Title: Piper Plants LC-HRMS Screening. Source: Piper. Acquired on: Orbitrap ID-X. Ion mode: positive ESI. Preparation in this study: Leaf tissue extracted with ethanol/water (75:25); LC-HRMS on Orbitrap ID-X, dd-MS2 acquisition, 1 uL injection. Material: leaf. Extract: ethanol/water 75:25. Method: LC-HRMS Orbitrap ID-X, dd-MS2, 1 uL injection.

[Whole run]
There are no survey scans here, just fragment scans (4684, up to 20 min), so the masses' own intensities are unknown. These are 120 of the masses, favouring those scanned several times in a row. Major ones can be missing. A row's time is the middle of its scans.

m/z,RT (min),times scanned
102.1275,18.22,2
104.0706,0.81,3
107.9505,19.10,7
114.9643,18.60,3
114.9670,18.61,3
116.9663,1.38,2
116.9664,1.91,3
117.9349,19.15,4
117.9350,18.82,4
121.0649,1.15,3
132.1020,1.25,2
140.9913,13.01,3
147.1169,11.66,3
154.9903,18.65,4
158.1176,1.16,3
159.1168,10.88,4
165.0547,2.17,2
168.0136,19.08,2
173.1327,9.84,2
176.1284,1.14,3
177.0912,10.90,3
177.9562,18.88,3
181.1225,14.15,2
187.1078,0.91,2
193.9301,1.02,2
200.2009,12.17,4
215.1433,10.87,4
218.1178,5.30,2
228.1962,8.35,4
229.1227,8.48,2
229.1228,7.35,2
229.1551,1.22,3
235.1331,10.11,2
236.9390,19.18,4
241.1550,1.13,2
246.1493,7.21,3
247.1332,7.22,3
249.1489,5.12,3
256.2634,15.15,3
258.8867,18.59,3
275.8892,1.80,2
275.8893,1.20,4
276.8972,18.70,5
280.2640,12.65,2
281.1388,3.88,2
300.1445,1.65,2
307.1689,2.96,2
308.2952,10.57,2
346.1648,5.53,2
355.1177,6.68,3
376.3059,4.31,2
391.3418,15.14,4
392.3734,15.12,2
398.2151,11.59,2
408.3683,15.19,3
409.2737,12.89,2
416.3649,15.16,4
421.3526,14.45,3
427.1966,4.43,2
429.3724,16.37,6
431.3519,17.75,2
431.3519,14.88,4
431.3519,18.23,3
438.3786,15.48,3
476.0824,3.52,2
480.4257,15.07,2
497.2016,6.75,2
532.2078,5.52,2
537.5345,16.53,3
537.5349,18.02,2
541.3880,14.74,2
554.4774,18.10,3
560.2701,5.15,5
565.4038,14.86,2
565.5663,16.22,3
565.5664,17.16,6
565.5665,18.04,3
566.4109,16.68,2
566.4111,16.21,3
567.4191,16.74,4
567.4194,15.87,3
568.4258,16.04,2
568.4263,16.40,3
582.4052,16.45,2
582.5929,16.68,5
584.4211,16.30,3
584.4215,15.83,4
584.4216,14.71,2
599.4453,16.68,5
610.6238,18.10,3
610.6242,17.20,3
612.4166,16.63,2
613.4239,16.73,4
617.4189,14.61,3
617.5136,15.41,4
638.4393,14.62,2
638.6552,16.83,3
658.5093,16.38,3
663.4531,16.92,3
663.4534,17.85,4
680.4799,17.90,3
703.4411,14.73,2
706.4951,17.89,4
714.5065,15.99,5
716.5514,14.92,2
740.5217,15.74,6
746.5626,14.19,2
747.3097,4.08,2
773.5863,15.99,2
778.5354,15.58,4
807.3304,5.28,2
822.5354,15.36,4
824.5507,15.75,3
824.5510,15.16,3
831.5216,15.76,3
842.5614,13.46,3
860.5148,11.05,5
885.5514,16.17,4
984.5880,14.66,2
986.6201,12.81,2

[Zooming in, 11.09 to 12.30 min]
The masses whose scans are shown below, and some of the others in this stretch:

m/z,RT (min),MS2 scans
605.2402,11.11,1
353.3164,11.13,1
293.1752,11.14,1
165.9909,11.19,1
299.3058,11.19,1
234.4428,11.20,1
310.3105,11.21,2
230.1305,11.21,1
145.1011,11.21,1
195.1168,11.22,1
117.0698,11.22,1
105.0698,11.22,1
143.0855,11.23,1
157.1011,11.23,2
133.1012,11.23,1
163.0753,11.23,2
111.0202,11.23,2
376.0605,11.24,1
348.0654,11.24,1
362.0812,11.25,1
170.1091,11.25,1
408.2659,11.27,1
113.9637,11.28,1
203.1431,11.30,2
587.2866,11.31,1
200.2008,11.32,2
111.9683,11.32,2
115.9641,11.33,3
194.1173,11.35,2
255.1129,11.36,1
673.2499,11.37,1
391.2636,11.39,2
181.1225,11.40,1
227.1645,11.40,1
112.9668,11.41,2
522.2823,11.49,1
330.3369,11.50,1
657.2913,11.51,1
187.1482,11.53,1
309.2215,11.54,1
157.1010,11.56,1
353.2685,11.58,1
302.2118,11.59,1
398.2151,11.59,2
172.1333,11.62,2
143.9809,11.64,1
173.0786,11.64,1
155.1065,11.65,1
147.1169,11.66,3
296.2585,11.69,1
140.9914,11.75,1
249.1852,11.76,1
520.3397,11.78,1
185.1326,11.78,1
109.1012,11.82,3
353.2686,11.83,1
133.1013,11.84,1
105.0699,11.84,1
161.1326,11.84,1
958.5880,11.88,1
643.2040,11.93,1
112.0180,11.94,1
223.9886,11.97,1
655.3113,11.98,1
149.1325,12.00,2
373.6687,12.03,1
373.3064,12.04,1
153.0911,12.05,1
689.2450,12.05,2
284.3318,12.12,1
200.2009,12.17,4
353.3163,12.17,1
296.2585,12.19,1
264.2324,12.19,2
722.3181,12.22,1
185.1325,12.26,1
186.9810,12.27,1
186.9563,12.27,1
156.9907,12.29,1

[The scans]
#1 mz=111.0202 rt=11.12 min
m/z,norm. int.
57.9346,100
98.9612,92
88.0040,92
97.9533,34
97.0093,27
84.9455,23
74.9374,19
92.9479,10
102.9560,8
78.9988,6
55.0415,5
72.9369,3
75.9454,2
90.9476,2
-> Reads as inorganic or metal-containing ion.

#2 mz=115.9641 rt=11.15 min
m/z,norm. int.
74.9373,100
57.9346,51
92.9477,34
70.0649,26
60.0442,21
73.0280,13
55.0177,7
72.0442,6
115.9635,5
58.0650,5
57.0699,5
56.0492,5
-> Likely nickel adduct ion: NiC2H4NO+.

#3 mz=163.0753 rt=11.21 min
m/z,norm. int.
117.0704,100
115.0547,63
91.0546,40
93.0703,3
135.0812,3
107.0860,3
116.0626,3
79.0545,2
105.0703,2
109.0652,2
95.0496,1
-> C10H11O2+; most likely C10H10O2 as [M+H]+. No structure assigned.
Peak formulas, by exact mass:
- 91.0546 C7H7+ loss of C3H4O2
- 115.0547 C9H7+ loss of CH4O2
- 117.0704 C9H9+ loss of CH2O2

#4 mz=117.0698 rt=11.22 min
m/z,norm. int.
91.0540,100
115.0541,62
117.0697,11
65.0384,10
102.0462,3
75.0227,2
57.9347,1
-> The ion is C9H9+.
Peak formulas, by exact mass:
- 65.0384 C5H5+ loss of C4H4
- 91.0540 C7H7+ loss of C2H2
- 117.0697 C9H9+ precursor

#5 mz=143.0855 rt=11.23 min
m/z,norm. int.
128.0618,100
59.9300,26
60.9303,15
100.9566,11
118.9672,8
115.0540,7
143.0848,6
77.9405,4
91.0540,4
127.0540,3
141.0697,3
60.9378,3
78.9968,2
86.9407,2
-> The ion is C11H11+. Possibly formed in the source.
Peak formulas, by exact mass:
- 115.0540 C9H7+ loss of C2H4
- 128.0618 C10H8+•
- 143.0848 C11H11+ precursor

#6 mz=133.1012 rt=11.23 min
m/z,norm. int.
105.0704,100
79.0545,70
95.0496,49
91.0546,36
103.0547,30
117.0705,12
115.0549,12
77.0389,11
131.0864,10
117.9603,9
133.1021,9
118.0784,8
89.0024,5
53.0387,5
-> The ion is C10H13+.
Peak formulas, by exact mass:
- 53.0387 C4H5+ loss of C6H8
- 77.0389 C6H5+ loss of C4H8
- 79.0545 C6H7+ loss of C4H6
- 91.0546 C7H7+ loss of C3H6
- 103.0547 C8H7+ loss of C2H6
- 105.0704 C8H9+ loss of C2H4
- 117.0705 C9H9+ loss of CH4
- 133.1021 C10H13+ precursor

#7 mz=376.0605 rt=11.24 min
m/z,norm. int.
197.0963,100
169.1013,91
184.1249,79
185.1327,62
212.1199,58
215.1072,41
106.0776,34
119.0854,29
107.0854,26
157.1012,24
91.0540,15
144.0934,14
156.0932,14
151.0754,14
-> Small ions: 169.1013 C13H13+, 157.1012 C12H13+, 151.0754 C9H11O2+, 119.0854 C9H11+, 107.0854 C8H11+, 91.0540 C7H7+.

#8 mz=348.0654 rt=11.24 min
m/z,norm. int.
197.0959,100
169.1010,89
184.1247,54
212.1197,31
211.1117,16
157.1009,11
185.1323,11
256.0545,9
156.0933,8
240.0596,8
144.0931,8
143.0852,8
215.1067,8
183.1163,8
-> Small ions: 169.1010 C13H13+, 157.1009 C12H13+, 143.0852 C11H11+.

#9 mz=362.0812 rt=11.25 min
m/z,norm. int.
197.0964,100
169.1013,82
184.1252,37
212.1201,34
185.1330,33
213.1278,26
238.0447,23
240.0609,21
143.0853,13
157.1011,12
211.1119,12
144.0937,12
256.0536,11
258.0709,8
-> Small ions: 169.1013 C13H13+, 157.1011 C12H13+, 143.0853 C11H11+.

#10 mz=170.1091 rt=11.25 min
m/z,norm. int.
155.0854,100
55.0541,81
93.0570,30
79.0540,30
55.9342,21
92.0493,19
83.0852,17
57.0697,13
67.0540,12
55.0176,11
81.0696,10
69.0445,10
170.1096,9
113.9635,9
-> Small ions: 155.0854 C12H11+.

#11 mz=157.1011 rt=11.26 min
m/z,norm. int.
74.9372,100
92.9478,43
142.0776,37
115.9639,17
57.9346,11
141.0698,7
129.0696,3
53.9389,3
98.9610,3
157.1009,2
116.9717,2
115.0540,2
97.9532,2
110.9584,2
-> The ion is C12H13+. This scan alone may not settle the call. Much of the strong signal is not assigned to this ion.

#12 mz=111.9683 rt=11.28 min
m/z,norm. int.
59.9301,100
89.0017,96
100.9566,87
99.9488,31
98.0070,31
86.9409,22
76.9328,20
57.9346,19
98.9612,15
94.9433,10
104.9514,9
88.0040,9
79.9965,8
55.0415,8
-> Reads as inorganic or metal-containing ion.

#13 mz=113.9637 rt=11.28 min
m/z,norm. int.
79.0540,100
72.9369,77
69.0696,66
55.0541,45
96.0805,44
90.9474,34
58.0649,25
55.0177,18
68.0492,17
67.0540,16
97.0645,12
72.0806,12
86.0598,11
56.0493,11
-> No annotation.

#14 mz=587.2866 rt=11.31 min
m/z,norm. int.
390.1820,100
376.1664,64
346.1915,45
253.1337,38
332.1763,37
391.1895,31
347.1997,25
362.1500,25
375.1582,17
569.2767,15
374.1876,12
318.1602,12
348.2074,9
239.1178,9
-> C33H39N4O6+; most likely C33H38N4O6 as [M+H]+. No structure assigned. Likely class: Tetrapyrroles and derivatives.
Peak formulas, by exact mass:
- 239.1178 C15H15N2O+
- 253.1337 C16H17N2O+
- 318.1602 C20H20N3O+
- 346.1915 C22H24N3O+
- 347.1997 C24H27O2+
- 348.2074 C22H26N3O+
- 362.1500 C21H20N3O3+
- 374.1876 C25H26O3+•
- 375.1582 C24H23O4+
- 569.2767 C33H37N4O5+ loss of H2O

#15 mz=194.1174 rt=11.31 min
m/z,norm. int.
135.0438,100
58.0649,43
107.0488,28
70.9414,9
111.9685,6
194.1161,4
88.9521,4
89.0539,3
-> Tentatively (4-carboxyphenyl)methyl-trimethylazanium, C[N+](C)(C)Cc1ccc(C(=O)O)cc1 or a related isomer (C11H16NO2, [M]+).
Chance of each structure for C11H16NO2 [M]+:
- (4-carboxyphenyl)methyl-trimethylazanium, C[N+](C)(C)Cc1ccc(C(=O)O)cc1 48%
- (3-carboxyphenyl)methyl-trimethylazanium, C[N+](C)(C)Cc1cccc(C(=O)O)c1 6%
- something else 46%
Peak formulas, by exact mass:
- 58.0649 C3H8N+
- 107.0488 C7H7O+ loss of C4H9NO
- 135.0438 C8H7O2+ loss of C3H9N
- 194.1161 C11H16NO2+ precursor

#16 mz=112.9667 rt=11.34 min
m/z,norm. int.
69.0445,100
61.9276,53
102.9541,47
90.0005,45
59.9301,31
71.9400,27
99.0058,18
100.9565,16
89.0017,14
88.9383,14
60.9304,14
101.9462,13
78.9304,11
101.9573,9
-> Reads as inorganic or metal-containing ion.

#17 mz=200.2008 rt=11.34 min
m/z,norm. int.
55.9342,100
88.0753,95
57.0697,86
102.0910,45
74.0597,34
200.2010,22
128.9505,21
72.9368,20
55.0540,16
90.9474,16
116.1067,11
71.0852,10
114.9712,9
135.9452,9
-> C12H26NO+; most likely C12H25NO as [M+H]+. No structure assigned.
Chance of each structure for C12H25NO [M+H]+:
- Dodecanamide, CCCCCCCCCCCC(N)=O 11%
- something else 89%
Peak formulas, by exact mass:
- 55.0540 C4H7+
- 57.0697 C4H9+
- 71.0852 C5H11+
- 74.0597 C3H8NO+
- 88.0753 C4H10NO+
- 102.0910 C5H12NO+ loss of C7H14
- 116.1067 C6H14NO+ loss of C6H12
- 200.2010 C12H26NO+ precursor

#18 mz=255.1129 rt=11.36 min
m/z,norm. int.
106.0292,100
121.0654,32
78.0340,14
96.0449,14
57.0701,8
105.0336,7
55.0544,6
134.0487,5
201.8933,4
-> Tentatively COc1ccc(C(O)CNC(=O)c2cccnc2)cc1 or a related isomer (C15H16N2O3, [M+H-H2O]+).
Chance of each structure:
- COc1ccc(C(O)CNC(=O)c2cccnc2)cc1 as [M+H-H2O]+ 41%
- N-[(Z)-2-(4-methoxyphenyl)ethenyl]pyridine-3-carboxamide, COc1ccc(C=CNC(=O)c2cccnc2)cc1 as [M+H]+ 7%
- something else 52%
Peak formulas, by exact mass:
- 55.0544 C4H7+
- 57.0701 C4H9+
- 78.0340 C5H4N+
- 96.0449 C5H6NO+
- 105.0336 C7H5O+
- 106.0292 C6H4NO+
- 121.0654 C8H9O+

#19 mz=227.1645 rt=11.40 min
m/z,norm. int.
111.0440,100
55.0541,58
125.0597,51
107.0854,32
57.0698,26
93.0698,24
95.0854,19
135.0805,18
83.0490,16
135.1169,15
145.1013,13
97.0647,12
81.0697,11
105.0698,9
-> C13H23O3+; most likely C13H22O3 as [M+H]+. No structure assigned.
Peak formulas, by exact mass:
- 55.0541 C4H7+
- 57.0698 C4H9+
- 81.0697 C6H9+
- 83.0490 C5H7O+
- 93.0698 C7H9+
- 95.0854 C7H11+
- 97.0647 C6H9O+
- 105.0698 C8H9+
- 107.0854 C8H11+
- 111.0440 C6H7O2+
- 125.0597 C7H9O2+
- 135.1169 C10H15+ loss of C3H8O3
- 145.1013 C11H13+

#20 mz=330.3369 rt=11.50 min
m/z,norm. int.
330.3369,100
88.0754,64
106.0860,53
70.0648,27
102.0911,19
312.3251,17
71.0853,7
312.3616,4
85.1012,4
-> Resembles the [M+H]+ spectrum of 2,2'-(Tetradecylimino)diethanol (CCCCCCCCCCCCCCN(CCO)CCO, m/z 302.3054); the precursor differs by +C2H4. Likely C20H43NO2, observed as [M+H]+. Reads as C2H4 more (chain two carbons longer, or two methyls). The scaffold is a hypothesis.
Peak formulas, by exact mass:
- 70.0648 C4H8N+
- 71.0853 C5H11+
- 85.1012 C6H13+
- 88.0754 C4H10NO+
- 102.0911 C5H12NO+
- 106.0860 C4H12NO2+
- 312.3251 C20H42NO+ loss of H2O
- 330.3369 C20H44NO2+ precursor

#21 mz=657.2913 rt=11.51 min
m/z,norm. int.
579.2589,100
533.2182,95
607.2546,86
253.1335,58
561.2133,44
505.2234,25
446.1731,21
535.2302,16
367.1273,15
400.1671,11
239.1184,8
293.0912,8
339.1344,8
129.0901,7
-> Not annotated.

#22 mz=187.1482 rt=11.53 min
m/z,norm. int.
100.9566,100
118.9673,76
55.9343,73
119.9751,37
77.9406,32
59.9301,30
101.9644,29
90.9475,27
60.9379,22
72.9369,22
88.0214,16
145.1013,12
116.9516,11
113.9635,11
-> Tentative composition C14H19+. This spectrum alone may not be enough to confirm it. Much of the strong signal is not assigned to this ion.

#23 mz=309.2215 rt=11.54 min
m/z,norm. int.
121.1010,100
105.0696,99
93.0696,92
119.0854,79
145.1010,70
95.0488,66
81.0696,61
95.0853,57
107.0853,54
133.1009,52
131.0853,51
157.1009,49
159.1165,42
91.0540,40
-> The ion is C22H29O+.
Peak formulas, by exact mass:
- 81.0696 C6H9+
- 91.0540 C7H7+
- 93.0696 C7H9+
- 95.0488 C6H7O+
- 95.0853 C7H11+
- 105.0696 C8H9+
- 107.0853 C8H11+
- 119.0854 C9H11+
- 121.1010 C9H13+
- 131.0853 C10H11+
- 133.1009 C10H13+
- 145.1010 C11H13+
- 157.1009 C12H13+
- 159.1165 C12H15+

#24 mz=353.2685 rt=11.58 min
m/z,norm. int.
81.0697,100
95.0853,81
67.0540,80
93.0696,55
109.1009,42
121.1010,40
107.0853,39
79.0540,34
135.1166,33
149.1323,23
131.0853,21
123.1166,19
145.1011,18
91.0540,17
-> Lipid MG 18:3 (C21H36O4, [M+H]+); chains and positions are not fixed.
Peak formulas, by exact mass:
- 67.0540 C5H7+
- 79.0540 C6H7+
- 81.0697 C6H9+
- 91.0540 C7H7+
- 93.0696 C7H9+
- 95.0853 C7H11+
- 107.0853 C8H11+
- 109.1009 C8H13+
- 121.1010 C9H13+
- 123.1166 C9H15+
- 131.0853 C10H11+
- 135.1166 C10H15+
- 145.1011 C11H13+
- 149.1323 C11H17+

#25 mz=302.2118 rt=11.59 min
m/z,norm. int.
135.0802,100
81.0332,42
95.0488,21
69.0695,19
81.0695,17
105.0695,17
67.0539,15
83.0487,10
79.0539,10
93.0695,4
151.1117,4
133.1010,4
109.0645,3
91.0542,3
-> The ion is C19H28NO2+. Likely class: Phenol ethers.
Peak formulas, by exact mass:
- 67.0539 C5H7+
- 69.0695 C5H9+
- 79.0539 C6H7+
- 81.0332 C5H5O+
- 81.0695 C6H9+
- 83.0487 C5H7O+
- 95.0488 C6H7O+
- 105.0695 C8H9+
- 135.0802 C9H11O+

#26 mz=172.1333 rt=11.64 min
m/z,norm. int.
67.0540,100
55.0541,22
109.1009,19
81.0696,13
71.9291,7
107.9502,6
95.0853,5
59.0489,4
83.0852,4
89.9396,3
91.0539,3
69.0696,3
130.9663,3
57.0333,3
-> The ion is C9H18NO2+.
Peak formulas, by exact mass:
- 55.0541 C4H7+
- 67.0540 C5H7+
- 81.0696 C6H9+ loss of C3H9NO2
- 95.0853 C7H11+ loss of C2H7NO2
- 109.1009 C8H13+ loss of CH5NO2

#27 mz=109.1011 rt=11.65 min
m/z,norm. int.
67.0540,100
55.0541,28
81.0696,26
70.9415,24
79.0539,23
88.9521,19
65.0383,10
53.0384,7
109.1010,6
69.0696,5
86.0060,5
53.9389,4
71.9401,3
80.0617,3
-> The ion is C8H13+.
Peak formulas, by exact mass:
- 53.0384 C4H5+ loss of C4H8
- 55.0541 C4H7+ loss of C4H6
- 65.0383 C5H5+ loss of C3H8
- 67.0540 C5H7+ loss of C3H6
- 69.0696 C5H9+ loss of C3H4
- 79.0539 C6H7+ loss of C2H6
- 81.0696 C6H9+ loss of C2H4
- 109.1010 C8H13+ precursor

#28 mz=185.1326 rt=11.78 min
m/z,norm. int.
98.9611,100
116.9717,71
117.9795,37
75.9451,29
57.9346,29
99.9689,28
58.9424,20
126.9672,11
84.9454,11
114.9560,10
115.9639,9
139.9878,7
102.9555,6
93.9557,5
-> Tentative composition C14H17+. Possibly formed in the source. Much of the strong signal is not assigned to this ion.

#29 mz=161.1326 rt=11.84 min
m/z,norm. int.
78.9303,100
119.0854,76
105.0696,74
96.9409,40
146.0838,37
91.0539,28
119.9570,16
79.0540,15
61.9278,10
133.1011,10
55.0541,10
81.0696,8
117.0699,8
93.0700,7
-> Tentative composition C12H17+.

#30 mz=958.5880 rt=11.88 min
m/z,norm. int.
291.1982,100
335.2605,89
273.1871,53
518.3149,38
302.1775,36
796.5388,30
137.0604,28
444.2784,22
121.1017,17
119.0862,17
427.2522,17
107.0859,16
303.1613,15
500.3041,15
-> [M+H]+ of C53H83NO14; best candidate, uncertain: 001, RAD, COC1CC2CCC(C)C(O)(O2)C(=O)C(=O)N2CCCCC2C(=O)OC(C(C)CC2CCC(OCCO)C(OC)C2)CC(=O)C(C)C=C(C)C(O)C(OC)C(=O)C(C)CC(C)C=CC=CC=C1C. Likely class: Peptidomimetics.
Chance of each structure for C53H83NO14 [M+H]+:
- 001, RAD, COC1CC2CCC(C)C(O)(O2)C(=O)C(=O)N2CCCCC2C(=O)OC(C(C)CC2CCC(OCCO)C(OC)C2)CC(=O)C(C)C=C(C)C(O)C(OC)C(=O)C(C)CC(C)C=CC=CC=C1C 58%
- COC(CC1CCC(C)C(O)(C(=O)C(=O)N2CCCCC2C(=O)O)O1)C(C)=CC=CC=CC(C)CC(C)C(=O)C(OC)C(O)C(C)=CC(C)C(=O)C=CC(C)CC1CCC(OCCO)C(OC)C1 7%
- something else 35%
Peak formulas, by exact mass:
- 107.0859 C8H11+
- 119.0862 C9H11+
- 121.1017 C9H13+
- 137.0604 C8H9O2+
- 291.1982 C21H25N+•
- 303.1613 C21H21NO+•
- 335.2605 C24H33N+•
- 427.2522 C19H39O10+
- 444.2784 C19H42NO10+
- 500.3041 C22H46NO11+
- 518.3149 C22H48NO12+

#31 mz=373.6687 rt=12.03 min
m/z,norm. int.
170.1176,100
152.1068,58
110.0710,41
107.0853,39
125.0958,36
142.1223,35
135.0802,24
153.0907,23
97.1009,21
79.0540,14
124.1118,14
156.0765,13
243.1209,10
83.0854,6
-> Small ions: 170.1176 C9H16NO2+, 156.0765 C6H10N3O2+, 152.1068 C9H14NO+, 142.1223 C8H16NO+, 135.0802 C9H11O+, 125.0958 C8H13O+, 124.1118 C8H14N+, 110.0710 C5H8N3+, 107.0853 C8H11+, 97.1009 C7H13+, 83.0854 C6H11+, 79.0540 C6H7+.

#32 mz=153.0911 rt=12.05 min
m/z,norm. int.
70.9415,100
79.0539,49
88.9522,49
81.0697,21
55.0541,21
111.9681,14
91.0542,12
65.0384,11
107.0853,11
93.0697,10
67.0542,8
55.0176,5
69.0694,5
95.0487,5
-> The ion is C9H13O2+. Much of the strong signal is not assigned to this ion.

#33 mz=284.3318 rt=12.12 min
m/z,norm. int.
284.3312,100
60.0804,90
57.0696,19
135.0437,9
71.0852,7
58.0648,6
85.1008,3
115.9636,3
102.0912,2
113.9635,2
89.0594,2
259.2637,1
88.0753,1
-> C19H42N+; most likely C19H42N as [M]+. No structure assigned.
Chance of each structure for C19H42N [M]+:
- cetrimonium, CCCCCCCCCCCCCCCC[N+](C)(C)C 17%
- something else 83%
Peak formulas, by exact mass:
- 57.0696 C4H9+
- 58.0648 C3H8N+
- 60.0804 C3H10N+
- 71.0852 C5H11+
- 284.3312 C19H42N+ precursor

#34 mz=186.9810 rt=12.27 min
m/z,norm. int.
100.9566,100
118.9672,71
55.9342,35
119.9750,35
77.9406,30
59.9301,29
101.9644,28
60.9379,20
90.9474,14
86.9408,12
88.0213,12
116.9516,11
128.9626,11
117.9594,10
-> Reads as inorganic or metal-containing ion.

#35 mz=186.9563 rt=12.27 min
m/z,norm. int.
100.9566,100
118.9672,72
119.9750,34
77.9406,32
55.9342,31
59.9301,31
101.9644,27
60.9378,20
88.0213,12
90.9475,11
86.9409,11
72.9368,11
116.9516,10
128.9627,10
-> Reads as inorganic or metal-containing ion.

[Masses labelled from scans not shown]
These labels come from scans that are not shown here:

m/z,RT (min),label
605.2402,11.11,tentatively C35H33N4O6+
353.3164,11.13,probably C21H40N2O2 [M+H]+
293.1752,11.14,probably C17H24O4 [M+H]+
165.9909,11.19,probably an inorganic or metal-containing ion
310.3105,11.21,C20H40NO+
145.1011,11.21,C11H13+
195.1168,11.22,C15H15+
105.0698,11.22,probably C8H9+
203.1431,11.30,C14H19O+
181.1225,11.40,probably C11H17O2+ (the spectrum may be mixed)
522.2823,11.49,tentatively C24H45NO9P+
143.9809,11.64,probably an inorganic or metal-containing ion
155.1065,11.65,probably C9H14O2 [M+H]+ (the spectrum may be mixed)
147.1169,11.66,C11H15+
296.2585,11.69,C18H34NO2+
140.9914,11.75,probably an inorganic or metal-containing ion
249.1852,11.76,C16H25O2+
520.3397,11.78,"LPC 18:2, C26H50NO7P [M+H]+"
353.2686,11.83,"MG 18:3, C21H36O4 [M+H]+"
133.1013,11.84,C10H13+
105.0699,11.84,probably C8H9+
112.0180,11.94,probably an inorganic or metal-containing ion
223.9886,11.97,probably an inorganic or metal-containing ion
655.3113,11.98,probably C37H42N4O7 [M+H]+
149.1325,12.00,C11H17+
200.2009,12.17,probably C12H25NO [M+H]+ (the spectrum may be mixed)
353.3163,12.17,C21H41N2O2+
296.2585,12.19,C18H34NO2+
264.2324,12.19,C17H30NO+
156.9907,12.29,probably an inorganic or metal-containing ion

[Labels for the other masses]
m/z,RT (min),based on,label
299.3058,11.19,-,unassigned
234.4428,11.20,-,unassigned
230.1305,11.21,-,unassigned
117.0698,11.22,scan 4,C9H9+
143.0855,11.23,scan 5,probably C11H11+
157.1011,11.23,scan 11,probably C12H13+ (the spectrum may be mixed)
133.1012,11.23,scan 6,C10H13+
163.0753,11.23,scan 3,probably C10H10O2 [M+H]+
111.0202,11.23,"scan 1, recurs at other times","probably an inorganic or metal-containing ion (perhaps background, or a peak's tail)"
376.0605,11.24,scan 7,unassigned
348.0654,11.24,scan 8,unassigned
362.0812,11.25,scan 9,unassigned
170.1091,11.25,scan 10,unassigned
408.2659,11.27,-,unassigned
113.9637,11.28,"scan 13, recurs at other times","unassigned (perhaps background, or a peak's tail)"
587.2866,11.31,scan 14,probably C33H38N4O6 [M+H]+
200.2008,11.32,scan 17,probably C12H25NO [M+H]+
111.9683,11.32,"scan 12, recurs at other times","probably an inorganic or metal-containing ion (perhaps background, or a peak's tail)"
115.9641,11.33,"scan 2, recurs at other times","probably a nickel adduct ion (perhaps background, or a peak's tail)"
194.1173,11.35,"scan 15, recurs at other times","tentatively (4-carboxyphenyl)methyl-trimethylazanium or an isomer, C11H16NO2 [M]+, usually a lab contaminant (perhaps background, or a peak's tail)"
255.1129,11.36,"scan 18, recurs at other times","tentatively COc1ccc(C(O)CNC(=O)c2cccnc2)cc1 or an isomer, C15H16N2O3 [M+H-H2O]+ (perhaps background, or a peak's tail)"
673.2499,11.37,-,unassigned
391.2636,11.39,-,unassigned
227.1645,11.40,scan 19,probably C13H22O3 [M+H]+
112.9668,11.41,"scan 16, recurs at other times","probably an inorganic or metal-containing ion (perhaps background, or a peak's tail)"
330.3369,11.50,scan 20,probably C20H43NO2 [M+H]+
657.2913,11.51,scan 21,unassigned
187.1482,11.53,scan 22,tentatively C14H19+ (the spectrum may be mixed)
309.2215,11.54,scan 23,C22H29O+
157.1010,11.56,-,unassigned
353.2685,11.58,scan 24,"MG 18:3, C21H36O4 [M+H]+"
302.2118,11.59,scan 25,C19H28NO2+
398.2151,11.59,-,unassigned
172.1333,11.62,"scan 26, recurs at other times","C9H18NO2+ (perhaps background, or a peak's tail)"
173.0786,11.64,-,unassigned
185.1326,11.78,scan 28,tentatively C14H17+ (the spectrum may be mixed)
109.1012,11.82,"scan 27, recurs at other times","C8H13+ (perhaps background, or a peak's tail)"
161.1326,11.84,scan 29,tentatively C12H17+
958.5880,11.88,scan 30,"tentatively 001, RAD, C53H83NO14 [M+H]+"
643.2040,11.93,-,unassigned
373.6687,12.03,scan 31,unassigned
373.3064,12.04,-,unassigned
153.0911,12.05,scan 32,probably C9H13O2+ (the spectrum may be mixed)
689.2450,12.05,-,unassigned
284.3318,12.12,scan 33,probably C19H42N [M]+
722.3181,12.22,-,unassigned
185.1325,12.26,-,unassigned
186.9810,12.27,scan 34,probably an inorganic or metal-containing ion
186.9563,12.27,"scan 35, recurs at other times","probably an inorganic or metal-containing ion (perhaps background, or a peak's tail)"